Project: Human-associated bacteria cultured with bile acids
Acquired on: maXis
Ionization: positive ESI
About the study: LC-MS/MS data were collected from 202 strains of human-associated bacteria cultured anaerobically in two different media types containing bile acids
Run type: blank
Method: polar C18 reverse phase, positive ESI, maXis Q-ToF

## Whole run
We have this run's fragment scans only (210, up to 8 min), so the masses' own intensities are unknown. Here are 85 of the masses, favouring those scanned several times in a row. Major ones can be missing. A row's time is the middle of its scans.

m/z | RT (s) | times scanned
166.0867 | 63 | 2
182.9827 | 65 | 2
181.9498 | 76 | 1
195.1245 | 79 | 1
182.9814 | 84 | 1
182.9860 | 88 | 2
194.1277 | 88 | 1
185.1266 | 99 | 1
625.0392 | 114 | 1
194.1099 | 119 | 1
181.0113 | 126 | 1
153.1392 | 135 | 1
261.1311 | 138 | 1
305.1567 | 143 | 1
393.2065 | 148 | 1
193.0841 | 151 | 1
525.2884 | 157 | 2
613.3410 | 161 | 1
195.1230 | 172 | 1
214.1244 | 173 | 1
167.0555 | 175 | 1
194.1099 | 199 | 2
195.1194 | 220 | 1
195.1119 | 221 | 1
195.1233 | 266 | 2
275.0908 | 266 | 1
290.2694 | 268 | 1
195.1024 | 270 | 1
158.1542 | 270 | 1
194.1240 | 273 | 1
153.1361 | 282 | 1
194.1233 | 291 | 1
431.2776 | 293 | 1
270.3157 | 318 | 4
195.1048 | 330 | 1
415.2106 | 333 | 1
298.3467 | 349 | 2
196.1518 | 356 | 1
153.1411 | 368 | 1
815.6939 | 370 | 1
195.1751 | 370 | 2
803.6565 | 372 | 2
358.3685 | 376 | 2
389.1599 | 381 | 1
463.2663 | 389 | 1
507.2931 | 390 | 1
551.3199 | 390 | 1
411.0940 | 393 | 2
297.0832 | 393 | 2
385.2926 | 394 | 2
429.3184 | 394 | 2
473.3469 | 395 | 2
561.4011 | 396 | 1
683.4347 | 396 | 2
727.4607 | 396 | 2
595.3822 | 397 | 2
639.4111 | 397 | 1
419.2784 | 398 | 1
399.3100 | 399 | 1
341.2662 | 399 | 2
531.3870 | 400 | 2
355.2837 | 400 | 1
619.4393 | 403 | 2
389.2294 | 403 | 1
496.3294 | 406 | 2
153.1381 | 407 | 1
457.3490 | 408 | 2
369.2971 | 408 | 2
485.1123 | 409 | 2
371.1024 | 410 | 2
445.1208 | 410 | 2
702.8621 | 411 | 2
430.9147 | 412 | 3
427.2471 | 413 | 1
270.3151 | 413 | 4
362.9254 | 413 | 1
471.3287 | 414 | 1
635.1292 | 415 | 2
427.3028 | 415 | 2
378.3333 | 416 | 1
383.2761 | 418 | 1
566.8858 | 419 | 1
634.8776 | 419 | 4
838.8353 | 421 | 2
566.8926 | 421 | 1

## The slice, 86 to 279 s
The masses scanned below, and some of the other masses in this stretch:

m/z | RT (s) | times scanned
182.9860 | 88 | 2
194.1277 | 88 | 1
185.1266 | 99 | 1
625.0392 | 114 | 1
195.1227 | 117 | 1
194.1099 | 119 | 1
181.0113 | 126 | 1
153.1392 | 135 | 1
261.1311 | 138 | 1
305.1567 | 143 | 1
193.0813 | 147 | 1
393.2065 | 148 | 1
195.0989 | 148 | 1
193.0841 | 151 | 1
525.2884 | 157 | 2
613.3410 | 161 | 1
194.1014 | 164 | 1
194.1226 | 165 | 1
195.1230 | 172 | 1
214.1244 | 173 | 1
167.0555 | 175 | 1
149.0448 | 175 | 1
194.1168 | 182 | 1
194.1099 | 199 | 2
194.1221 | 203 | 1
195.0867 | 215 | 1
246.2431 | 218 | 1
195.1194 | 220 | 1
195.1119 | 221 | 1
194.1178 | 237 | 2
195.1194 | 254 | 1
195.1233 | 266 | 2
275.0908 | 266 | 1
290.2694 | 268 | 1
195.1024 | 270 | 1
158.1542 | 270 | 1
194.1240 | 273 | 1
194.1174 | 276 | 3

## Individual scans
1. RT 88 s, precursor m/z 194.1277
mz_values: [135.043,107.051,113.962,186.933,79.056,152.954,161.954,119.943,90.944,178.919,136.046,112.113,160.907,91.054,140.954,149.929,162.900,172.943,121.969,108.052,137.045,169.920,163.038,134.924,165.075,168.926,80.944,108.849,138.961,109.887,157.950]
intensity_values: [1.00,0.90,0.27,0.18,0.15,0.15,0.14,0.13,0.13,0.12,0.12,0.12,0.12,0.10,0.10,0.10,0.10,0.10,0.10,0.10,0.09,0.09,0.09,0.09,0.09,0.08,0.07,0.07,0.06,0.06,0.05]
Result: Tentative composition C10H16N3O+. This spectrum alone may not be enough to confirm it. Much of the strong signal is not assigned to this ion.

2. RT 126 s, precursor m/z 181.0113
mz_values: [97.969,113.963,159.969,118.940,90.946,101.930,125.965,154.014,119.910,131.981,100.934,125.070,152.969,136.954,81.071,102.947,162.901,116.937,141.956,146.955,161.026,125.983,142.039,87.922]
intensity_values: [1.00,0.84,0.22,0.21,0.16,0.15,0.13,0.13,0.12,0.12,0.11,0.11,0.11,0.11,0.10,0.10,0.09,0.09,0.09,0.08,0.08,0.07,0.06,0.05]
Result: Reads as inorganic or metal-containing ion. (p = 0.65)

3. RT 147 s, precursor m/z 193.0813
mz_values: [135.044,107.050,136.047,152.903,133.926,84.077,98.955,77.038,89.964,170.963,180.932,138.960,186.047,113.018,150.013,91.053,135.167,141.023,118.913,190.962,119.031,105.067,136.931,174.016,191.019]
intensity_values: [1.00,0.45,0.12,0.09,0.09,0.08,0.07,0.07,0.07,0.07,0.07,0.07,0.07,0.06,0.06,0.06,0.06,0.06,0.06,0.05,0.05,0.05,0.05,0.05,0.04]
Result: No formula scored well. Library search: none.

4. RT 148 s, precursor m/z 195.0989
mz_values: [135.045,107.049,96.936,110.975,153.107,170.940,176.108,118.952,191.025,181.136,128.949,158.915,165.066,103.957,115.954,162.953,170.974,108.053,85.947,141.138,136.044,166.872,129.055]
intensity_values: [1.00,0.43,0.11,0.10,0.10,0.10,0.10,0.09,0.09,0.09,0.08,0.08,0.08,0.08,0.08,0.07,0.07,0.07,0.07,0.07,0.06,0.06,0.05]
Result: Low-mass fragments fit 129.055 C6H9O3+. No formula scored well. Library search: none.

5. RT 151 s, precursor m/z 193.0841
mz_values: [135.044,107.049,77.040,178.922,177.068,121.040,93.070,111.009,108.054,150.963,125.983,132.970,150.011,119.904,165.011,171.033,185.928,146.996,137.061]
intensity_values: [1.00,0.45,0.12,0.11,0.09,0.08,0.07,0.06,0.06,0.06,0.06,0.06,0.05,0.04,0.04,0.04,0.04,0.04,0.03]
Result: Tentative composition C9H14NaO3+. A better scan would help confirm this.

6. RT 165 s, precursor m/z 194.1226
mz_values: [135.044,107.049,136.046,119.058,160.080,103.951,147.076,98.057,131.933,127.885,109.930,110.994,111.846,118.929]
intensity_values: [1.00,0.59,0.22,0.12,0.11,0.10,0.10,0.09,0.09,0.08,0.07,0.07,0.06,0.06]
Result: Low-mass fragments fit 147.076 C5H11N2O3+. No formula scored well. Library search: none.

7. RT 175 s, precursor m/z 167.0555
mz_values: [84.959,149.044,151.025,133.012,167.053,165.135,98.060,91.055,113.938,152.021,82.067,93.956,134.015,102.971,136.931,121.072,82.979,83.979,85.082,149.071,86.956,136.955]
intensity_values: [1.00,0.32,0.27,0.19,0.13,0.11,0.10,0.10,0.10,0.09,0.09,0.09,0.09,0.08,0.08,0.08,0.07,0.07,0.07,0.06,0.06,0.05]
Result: Tentative composition C5H11O6+. A better scan would help confirm this. Much of the strong signal is not assigned to this ion.

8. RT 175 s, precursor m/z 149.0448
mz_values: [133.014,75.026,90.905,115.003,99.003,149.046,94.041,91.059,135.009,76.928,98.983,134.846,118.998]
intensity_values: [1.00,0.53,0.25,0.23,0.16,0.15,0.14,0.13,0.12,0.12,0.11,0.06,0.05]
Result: Tentative composition C5H9O5+. A better scan would help confirm this. Much of the strong signal is not assigned to this ion.

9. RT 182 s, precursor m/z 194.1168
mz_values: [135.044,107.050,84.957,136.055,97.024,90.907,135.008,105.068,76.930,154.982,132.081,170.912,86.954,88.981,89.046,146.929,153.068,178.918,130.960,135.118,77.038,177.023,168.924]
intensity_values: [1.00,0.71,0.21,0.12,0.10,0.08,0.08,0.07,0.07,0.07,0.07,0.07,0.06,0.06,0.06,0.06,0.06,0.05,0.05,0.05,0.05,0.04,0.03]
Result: Ion formula C11H16NO2+; adduct and structure open. A better scan would help confirm this.

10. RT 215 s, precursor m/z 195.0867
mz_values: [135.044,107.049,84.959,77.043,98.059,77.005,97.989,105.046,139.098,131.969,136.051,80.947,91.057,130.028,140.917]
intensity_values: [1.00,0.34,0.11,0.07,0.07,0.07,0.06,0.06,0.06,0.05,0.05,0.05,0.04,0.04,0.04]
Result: Tentative composition C8H11N4O2+. A better scan would help confirm this.

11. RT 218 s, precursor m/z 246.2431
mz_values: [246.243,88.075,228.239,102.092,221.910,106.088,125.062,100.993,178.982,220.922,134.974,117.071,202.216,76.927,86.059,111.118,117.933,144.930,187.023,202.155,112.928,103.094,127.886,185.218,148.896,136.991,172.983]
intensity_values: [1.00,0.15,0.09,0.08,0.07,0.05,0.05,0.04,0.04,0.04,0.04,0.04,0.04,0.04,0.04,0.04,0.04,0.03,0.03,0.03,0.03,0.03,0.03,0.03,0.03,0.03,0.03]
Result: Ion formula C14H32NO2+; adduct and structure open.

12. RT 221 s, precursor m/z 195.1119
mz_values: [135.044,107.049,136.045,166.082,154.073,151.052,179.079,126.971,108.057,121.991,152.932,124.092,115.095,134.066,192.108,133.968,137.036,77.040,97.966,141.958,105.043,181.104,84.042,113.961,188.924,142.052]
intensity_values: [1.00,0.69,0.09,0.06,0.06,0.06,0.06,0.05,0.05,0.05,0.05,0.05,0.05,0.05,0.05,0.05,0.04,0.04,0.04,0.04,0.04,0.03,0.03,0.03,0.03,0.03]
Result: Ion formula C10H15N2O2+; adduct and structure open. A better scan would help confirm this. (p = 0.97).
Peak assignments: 135.044 C8H7O2+; 107.049 C7H7O+
Candidates for C10H14N2O2 [M+H]+, with the chance of each: 4-[(2-aminoethylamino)methyl]benzoic acid, NCCNCc1ccc(C(=O)O)cc1 (0.09); 2-aminoethyl 4-(aminomethyl)benzoate, NCCOC(=O)c1ccc(CN)cc1 (0.04); none of these (0.87)

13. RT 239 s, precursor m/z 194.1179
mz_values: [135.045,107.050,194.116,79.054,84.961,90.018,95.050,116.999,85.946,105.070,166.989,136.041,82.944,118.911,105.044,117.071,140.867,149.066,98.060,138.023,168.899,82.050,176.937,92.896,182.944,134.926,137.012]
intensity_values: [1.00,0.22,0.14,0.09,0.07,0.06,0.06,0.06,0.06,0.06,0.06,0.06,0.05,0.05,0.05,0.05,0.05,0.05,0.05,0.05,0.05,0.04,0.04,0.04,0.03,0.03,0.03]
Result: Ion formula C11H16NO2+; adduct and structure open.

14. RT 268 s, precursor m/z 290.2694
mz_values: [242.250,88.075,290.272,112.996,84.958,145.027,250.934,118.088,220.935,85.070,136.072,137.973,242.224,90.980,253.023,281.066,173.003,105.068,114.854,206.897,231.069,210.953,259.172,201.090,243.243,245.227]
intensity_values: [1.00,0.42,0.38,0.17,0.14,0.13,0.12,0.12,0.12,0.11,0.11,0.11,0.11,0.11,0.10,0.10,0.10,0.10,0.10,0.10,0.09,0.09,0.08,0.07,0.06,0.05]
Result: Ion formula C16H36NO3+; adduct and structure open. A better scan would help confirm this.

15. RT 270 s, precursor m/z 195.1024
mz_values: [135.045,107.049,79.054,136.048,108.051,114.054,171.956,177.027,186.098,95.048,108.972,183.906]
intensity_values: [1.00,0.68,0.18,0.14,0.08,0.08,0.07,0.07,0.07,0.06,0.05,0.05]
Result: Likely formula C11H14O3 ([M+H]+, ion C11H15O3+). A better scan would help confirm this. (p = 0.86).
Peak assignments: 135.045 C8H7O2+; 107.049 C7H7O+; 95.048 C6H7O+; 79.054 C6H7+

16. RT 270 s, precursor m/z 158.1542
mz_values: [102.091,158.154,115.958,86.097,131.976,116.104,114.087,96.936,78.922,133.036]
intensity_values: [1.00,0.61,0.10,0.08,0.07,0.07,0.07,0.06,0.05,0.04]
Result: Likely formula C9H19NO ([M+H]+, ion C9H20NO+). A better scan would help confirm this. (p = 0.86).
Peak assignments: 158.154 C9H20NO+ (precursor); 102.091 C5H12NO+; 86.097 C5H12N+

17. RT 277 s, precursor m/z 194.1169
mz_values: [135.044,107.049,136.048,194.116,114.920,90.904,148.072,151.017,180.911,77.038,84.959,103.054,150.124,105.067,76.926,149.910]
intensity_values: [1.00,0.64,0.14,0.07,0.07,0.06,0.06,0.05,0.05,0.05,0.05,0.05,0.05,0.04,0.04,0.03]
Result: Ion formula C11H16NO2+; adduct and structure open. A better scan would help confirm this. (p = 0.98).
Peak assignments: 194.116 C11H16NO2+ (precursor); 135.044 C8H7O2+; 107.049 C7H7O+; 103.054 C8H7+; 77.038 C6H5+
Candidates for C11H16NO2 [M]+, with the chance of each: (4-carboxyphenyl)methyl-trimethylazanium, C[N+](C)(C)Cc1ccc(C(=O)O)cc1 (0.24); none of these (0.76)

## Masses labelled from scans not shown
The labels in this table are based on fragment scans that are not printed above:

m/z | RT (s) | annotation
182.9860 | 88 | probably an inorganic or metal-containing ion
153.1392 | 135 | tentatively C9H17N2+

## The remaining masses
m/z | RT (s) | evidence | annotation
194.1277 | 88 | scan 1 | tentatively C10H16N3O+ (the spectrum may be mixed)
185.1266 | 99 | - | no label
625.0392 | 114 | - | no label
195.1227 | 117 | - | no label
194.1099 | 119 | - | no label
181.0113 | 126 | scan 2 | probably an inorganic or metal-containing ion
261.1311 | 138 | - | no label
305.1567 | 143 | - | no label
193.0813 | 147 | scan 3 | no label
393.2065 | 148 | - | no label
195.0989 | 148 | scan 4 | no label
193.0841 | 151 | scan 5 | tentatively C9H14NaO3+
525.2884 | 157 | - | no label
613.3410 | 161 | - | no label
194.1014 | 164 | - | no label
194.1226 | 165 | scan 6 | no label
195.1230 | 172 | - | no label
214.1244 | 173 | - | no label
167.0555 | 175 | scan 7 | tentatively C5H11O6+ (the spectrum may be mixed)
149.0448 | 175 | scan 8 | tentatively C5H9O5+ (the spectrum may be mixed)
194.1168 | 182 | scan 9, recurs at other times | probably C11H16NO2+ (perhaps background, or a peak's tail)
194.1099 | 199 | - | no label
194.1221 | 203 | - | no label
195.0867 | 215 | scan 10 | tentatively C8H11N4O2+
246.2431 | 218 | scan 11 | probably C14H32NO2+
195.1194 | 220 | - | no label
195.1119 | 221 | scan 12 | probably C10H15N2O2+
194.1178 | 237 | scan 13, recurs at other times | probably C11H16NO2+ (perhaps background, or a peak's tail)
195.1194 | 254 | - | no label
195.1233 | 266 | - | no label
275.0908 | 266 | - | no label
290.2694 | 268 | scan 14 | probably C16H36NO3+
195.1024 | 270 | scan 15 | probably C11H14O3 [M+H]+
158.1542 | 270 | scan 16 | probably C9H19NO [M+H]+
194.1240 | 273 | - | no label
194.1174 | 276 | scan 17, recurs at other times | probably C11H16NO2+ (perhaps background, or a peak's tail)